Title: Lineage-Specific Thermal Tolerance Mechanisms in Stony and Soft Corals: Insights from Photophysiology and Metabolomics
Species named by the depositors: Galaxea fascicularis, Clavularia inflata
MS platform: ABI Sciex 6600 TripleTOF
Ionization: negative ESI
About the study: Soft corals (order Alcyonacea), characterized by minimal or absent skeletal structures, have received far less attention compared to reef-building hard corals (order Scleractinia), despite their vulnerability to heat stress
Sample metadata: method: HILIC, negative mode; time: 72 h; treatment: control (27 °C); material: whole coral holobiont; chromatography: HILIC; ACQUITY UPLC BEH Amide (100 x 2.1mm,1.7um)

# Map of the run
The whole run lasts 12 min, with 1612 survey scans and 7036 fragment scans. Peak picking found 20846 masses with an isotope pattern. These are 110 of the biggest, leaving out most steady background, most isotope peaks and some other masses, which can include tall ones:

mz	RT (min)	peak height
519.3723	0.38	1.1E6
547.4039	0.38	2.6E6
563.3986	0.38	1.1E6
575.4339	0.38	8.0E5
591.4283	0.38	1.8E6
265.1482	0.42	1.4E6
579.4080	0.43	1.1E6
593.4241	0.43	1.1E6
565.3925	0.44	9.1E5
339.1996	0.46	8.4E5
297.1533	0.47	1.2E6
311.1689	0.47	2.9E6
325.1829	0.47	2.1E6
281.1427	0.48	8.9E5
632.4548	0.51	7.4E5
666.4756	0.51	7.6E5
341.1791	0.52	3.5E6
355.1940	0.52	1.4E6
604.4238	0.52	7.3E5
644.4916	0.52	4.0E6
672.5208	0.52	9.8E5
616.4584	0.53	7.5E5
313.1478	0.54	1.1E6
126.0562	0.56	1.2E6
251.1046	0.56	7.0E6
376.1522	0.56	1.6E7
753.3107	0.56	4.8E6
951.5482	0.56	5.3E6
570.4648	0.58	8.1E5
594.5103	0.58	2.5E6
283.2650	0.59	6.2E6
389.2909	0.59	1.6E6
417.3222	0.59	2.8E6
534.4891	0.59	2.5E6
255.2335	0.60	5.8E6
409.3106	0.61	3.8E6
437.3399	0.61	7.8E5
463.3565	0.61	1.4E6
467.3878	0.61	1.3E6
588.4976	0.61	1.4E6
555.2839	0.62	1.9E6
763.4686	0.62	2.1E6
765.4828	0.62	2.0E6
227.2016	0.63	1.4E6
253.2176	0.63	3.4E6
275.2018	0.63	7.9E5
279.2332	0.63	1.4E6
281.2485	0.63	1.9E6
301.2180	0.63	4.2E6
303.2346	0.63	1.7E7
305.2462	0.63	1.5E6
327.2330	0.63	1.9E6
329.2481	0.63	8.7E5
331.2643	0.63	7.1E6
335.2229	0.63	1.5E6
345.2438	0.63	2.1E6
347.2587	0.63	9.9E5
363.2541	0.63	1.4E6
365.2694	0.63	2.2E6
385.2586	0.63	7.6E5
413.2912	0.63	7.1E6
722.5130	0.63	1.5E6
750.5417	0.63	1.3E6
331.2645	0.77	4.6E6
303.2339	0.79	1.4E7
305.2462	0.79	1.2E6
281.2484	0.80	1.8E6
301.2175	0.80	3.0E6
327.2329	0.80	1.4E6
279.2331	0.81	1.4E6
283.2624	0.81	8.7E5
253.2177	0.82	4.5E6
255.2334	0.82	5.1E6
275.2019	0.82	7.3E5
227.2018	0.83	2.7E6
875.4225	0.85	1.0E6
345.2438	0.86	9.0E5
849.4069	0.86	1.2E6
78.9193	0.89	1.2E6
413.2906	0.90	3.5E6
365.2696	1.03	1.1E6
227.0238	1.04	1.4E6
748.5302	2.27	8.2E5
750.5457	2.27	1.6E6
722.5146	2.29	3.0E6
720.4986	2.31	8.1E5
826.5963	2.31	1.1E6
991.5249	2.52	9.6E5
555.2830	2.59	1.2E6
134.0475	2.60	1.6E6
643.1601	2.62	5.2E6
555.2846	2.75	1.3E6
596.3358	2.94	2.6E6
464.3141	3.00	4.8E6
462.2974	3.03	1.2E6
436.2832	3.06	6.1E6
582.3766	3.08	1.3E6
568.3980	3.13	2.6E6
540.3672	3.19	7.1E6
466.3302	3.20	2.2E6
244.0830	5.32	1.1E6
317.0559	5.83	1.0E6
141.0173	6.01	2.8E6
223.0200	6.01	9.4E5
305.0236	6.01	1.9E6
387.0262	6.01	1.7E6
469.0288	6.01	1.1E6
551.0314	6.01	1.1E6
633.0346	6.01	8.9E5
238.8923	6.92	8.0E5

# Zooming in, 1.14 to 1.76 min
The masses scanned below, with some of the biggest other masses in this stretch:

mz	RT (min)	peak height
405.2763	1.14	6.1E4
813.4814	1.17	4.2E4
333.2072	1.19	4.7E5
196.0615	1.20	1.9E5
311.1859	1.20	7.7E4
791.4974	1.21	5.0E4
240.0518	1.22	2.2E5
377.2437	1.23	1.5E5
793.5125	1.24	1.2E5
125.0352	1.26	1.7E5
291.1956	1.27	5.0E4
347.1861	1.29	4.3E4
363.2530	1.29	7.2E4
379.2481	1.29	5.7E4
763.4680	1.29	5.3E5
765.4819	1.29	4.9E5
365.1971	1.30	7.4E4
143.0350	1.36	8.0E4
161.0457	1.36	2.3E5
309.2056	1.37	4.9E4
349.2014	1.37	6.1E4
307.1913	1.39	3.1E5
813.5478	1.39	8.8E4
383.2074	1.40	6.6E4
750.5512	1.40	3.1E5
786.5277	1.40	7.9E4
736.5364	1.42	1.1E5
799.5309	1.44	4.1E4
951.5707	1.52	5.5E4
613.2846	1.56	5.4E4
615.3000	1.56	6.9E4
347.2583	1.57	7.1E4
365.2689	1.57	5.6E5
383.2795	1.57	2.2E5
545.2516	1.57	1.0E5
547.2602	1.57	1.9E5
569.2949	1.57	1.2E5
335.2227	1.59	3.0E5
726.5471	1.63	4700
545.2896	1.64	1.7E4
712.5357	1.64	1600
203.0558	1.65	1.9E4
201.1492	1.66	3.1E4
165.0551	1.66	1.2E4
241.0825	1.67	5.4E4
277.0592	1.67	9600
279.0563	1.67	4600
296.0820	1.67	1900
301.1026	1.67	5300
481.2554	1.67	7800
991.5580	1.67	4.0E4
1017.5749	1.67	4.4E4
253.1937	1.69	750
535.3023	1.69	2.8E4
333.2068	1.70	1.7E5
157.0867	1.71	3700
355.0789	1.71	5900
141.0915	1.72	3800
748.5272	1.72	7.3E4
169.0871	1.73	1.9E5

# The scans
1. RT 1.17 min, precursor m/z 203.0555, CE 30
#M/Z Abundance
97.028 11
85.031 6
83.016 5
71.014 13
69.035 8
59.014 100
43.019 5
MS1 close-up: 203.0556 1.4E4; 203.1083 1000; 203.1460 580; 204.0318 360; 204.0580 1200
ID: Ion formula C8H11O6-; adduct and structure open.
Fragment ions:
- 43.019 = C2H3O-
- 59.014 = C2H3O2-
- 69.035 = C4H5O-
- 71.014 = C3H3O2-
Ranked candidates for C8H12O6 [M-H]-:
- CC(=O)OC1C2OCC(O2)C(O)C1O, p=0.10
- CC(=O)OC1C(O)C2COC(O2)C1O, p=0.10
- something else, p=0.80

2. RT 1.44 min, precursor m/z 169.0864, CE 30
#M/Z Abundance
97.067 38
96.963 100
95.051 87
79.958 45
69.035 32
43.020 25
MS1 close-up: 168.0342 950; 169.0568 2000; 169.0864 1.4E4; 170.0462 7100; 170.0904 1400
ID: Ion formula C9H13O3-; adduct and structure open. A better scan would help confirm this. Much of the strong signal is not assigned to this ion.

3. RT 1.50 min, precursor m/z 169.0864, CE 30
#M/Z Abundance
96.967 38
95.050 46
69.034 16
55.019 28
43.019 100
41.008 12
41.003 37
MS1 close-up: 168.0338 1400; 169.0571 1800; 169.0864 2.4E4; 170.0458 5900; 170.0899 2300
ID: Ion formula C9H13O3-; adduct and structure open.
Fragment ions:
- 41.003 = C2HO-
- 43.019 = C2H3O-
- 55.019 = C3H3O-
- 69.034 = C4H5O-
- 95.050 = C6H7O- (loss of C3H6O2)

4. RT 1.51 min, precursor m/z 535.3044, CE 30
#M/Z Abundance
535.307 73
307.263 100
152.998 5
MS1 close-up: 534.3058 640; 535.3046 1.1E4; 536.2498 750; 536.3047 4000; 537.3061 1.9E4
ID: Tentatively the lipid LPG 20:2 (C26H49O9P, [M-H]-).
Fragment ions:
- 307.263 = C20H35O2-
- 535.307 = C26H48O9P- precursor

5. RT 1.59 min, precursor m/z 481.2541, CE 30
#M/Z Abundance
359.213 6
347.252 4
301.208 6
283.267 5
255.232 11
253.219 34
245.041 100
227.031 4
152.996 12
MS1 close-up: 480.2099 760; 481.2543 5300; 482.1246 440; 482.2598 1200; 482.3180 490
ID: Fragments are those of a lysophosphatidylglycerol. Mass fits LPG 16:1, C22H43O9P, as [M-H]-. Double-bond position and branching are not determined.
Fragment ions:
- 152.996 = C3H6O5P-
- 255.232 = C16H31O2-

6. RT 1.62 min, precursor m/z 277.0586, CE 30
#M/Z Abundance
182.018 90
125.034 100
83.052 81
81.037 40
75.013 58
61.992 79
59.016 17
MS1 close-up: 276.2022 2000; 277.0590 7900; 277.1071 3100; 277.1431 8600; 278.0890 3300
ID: Tentative composition C10H14ClN2O5-. This ion alone may not settle the call. Much of the strong signal is not assigned to this ion. The spectrum may be mixed.

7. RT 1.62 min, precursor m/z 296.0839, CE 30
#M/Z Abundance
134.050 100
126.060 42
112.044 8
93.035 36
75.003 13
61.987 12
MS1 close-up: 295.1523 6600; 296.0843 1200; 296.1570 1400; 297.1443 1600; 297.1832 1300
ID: Ion formula C11H14N5O3S-; adduct and structure open. A better scan would help confirm this. The spectrum may be mixed.
Fragment ions:
- 93.035 = C6H5O-

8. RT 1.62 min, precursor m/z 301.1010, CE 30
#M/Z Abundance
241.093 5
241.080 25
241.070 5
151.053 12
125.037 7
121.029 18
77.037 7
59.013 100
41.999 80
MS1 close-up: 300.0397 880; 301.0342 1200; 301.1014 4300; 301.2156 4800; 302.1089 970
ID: Comes out with scan 6, and together they fit one molecule, C10H14N2O5, as [M+Cl]- there and [M+CH3COO]- here. Without that clue: Candidate ion formulas, none certain: C16H17N2O2S-, score 0.82. If right, neutral C16H18N2O2S, [M-H]-. Assuming C16H17N2O2S-: assigned product ions: 241.080 C14H13N2S-, 241.070 C15H13OS-, 121.029 C7H5O2-, 59.013 C2H3O2-, 41.999 CNO-. The spectrum may be mixed.

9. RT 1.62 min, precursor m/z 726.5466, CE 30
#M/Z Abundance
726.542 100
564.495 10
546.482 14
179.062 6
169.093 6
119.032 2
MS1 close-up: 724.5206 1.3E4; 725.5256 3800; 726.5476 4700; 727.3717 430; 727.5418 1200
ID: Precursor loses C6H10O5 to 564.495, C6H12O6 to 546.482.

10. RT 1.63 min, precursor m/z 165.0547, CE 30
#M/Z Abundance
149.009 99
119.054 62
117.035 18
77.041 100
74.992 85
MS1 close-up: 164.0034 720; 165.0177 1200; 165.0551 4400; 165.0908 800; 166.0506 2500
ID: Ion formula C9H9O3-; adduct and structure open. A better scan would help confirm this. Much of the strong signal is not assigned to this ion.

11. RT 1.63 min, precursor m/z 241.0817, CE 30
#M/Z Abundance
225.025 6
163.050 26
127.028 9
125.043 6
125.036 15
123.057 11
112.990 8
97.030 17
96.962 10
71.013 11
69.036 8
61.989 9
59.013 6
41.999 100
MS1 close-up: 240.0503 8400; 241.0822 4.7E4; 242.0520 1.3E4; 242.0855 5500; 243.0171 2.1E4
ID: Appears at about the same time as scan 6, and the two masses fit one molecule, C10H14N2O5, as [M+Cl]- there and [M-H]- here. [M-H]- of C10H14N2O5; a weak lead is Thymidine, Cc1cn(C2CC(O)C(CO)O2)c(=O)[nH]c1=O or something close to it.
Fragment ions:
- 41.999 = CNO-
- 71.013 = C3H3O2-
- 97.030 = C5H5O2-
- 125.036 = C5H5N2O2-
Ranked candidates for C10H14N2O5 [M-H]-:
- Thymidine, Cc1cn(C2CC(O)C(CO)O2)c(=O)[nH]c1=O, p=0.47
- Cc1cn(CC2OCC(CO)O2)c(=O)[nH]c1=O, p=0.12
- Cc1cn(CC2COC(CO)O2)c(=O)[nH]c1=O, p=0.10
- Cc1cn(C2OCC(O)C2CO)c(=O)nc1O, p=0.04
- Cc1cn(C2OCC(CO)C2O)c(=O)[nH]c1=O, p=0.03
- something else, p=0.24

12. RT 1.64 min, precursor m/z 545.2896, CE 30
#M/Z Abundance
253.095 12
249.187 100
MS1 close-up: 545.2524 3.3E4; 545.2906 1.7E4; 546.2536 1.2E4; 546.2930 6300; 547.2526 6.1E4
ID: Candidate ion formulas, none certain: C26H45N2O8S-, score 0.08. The spectrum may be mixed.

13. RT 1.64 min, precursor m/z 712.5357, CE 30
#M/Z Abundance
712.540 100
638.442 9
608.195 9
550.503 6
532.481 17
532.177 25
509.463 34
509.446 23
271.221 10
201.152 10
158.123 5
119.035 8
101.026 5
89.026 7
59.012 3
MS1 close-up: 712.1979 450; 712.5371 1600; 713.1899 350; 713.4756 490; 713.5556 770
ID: Tentative composition C40H74NO9-.

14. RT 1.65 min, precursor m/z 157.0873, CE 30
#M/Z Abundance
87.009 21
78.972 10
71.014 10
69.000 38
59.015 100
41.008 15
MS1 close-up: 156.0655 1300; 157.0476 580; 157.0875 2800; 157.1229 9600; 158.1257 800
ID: Low-mass fragments fit 87.009 C3H3O3-, 71.014 C3H3O2-. The spectrum may be mixed.

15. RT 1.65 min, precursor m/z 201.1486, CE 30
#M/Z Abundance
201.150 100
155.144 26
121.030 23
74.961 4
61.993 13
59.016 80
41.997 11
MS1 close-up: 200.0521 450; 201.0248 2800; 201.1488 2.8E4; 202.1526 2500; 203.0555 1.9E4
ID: Ion formula C11H21O3-; adduct and structure open. A better scan would help confirm this. Much of the strong signal is not assigned to this ion.

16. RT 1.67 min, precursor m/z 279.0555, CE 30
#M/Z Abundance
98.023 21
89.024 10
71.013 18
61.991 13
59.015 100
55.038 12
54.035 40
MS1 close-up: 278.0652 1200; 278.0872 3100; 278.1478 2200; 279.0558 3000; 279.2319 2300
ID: Low-mass fragments fit 89.024 C3H5O3-, 71.013 C3H3O2-, 54.035 C3H4N-. The spectrum may be mixed.

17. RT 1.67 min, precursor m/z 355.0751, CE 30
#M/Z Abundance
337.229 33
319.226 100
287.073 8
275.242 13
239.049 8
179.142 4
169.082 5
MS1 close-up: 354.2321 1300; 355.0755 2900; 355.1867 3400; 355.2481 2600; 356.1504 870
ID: Ion formula C12H14F3N2O7-; adduct and structure open. This ion alone may not settle the call. Much of the strong signal is not assigned to this ion. The spectrum may be mixed.

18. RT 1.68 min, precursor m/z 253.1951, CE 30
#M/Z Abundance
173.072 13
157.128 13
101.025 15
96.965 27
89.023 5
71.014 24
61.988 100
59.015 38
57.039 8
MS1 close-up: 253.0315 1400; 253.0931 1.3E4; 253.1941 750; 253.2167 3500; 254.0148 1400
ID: Unknown. The spectrum may be mixed.

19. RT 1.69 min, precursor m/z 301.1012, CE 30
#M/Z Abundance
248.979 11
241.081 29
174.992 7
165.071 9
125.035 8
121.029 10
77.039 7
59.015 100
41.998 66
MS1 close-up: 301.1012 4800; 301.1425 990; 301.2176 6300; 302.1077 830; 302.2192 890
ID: Elutes with scan 11, and the two masses fit one molecule, C10H14N2O5, as [M-H]- there and [M+CH3COO]- here. Without that clue: Low-mass fragments fit 125.035 C5H5N2O2-, 77.039 C6H5-. The spectrum may be mixed.

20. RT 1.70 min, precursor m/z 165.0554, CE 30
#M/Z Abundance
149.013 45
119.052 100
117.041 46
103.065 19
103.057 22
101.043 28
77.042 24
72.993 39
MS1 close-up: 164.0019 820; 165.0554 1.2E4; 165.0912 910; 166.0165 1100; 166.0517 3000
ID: Ion formula C9H9O3-; adduct and structure open. A better scan would help confirm this. Much of the strong signal is not assigned to this ion.

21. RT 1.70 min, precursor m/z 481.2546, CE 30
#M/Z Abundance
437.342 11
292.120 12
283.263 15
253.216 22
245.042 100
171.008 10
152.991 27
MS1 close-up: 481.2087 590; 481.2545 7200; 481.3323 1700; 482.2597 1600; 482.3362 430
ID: Tentatively the lipid LPG 16:1 (C22H43O9P, [M-H]-).
Fragment ions:
- 245.042 = C6H14O8P-
- 253.216 = C16H29O2-
- 283.263 = C18H35O2-

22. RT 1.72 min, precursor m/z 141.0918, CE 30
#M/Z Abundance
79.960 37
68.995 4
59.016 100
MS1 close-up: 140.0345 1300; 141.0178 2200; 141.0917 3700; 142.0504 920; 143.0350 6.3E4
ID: Tentative composition C8H13O2-. May be an in-source fragment. Much of the strong signal is not assigned to this ion.

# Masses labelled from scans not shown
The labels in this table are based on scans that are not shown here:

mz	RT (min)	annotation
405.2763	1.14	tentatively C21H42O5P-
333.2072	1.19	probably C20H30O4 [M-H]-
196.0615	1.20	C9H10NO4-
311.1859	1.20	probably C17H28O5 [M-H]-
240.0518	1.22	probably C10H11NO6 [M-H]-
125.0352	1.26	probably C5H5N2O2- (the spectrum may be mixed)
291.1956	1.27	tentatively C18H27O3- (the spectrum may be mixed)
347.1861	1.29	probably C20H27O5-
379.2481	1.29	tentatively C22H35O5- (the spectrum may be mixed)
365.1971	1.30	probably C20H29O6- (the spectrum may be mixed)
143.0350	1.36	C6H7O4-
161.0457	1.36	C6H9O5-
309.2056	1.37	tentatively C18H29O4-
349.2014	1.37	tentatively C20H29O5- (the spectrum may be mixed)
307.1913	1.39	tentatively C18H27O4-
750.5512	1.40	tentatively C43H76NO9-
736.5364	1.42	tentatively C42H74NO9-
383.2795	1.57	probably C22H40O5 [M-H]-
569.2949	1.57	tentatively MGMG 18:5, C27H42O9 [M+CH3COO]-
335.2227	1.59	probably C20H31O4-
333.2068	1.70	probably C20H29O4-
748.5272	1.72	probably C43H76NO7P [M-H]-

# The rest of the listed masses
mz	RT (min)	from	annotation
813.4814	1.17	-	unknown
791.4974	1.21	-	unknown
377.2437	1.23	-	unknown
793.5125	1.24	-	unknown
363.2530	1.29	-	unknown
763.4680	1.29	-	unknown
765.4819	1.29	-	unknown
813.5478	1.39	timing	probably [M+NO3]- of the molecule that gives 750.5512 (tentatively C43H77NO9)
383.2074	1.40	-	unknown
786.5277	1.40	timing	probably [M+Cl]- of the molecule that gives 750.5512 (tentatively C43H77NO9)
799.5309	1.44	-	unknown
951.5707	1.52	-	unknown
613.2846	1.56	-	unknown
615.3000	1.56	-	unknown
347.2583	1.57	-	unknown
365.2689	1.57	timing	probably [M-H-H2O]- of the molecule that gives 383.2795 (C22H40O5)
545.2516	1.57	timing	probably [M+Cl]- of the molecule that gives 569.2949 (tentatively MGMG 18:5)
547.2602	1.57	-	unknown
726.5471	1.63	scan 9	unknown
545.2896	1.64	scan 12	unknown
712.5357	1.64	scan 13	tentatively C40H74NO9-
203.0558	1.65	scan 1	C8H11O6-
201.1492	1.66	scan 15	probably C11H21O3- (the spectrum may be mixed)
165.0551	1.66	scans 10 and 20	probably C9H9O3- (the spectrum may be mixed)
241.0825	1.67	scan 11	tentatively Thymidine or an isomer, C10H14N2O5 [M-H]-
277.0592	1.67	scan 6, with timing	probably [M+Cl]- of the molecule that gives 241.0825 (tentatively Thymidine or an isomer)
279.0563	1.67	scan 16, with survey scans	probably an isotope peak of 277.0592
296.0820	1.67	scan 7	probably C11H14N5O3S- (the spectrum may be mixed)
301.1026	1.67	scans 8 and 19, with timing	probably [M+CH3COO]- of the molecule that gives 241.0825 (tentatively Thymidine or an isomer)
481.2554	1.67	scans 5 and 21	LPG 16:1, C22H43O9P [M-H]-
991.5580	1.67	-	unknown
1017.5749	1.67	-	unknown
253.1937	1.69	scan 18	unknown
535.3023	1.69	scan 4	tentatively LPG 20:2, C26H49O9P [M-H]-
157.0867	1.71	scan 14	unknown
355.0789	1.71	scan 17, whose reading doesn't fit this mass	unknown
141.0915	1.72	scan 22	tentatively C8H13O2- (the spectrum may be mixed)
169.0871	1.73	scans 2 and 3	probably C9H13O3- (the spectrum may be mixed)

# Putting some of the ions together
- At 1.40 min, 3 masses probably come from one molecule, C43H77NO9: 750.5512 [M-H]-, 786.5277 [M+Cl]- and 813.5478 [M+NO3]-.
- At 1.57 min, 2 masses probably come from one molecule, tentatively MGMG 18:5 (C27H42O9): 569.2949 [M+CH3COO]- and 545.2516 [M+Cl]-.
- At 1.57 min, 2 masses probably come from one molecule, C22H40O5: 383.2795 [M-H]- and 365.2689 [M-H-H2O]-.
- At 1.67 min, 3 masses probably come from one molecule, tentatively Thymidine or an isomer (C10H14N2O5): 241.0825 [M-H]-, 301.1026 [M+CH3COO]- and 277.0592 [M+Cl]-.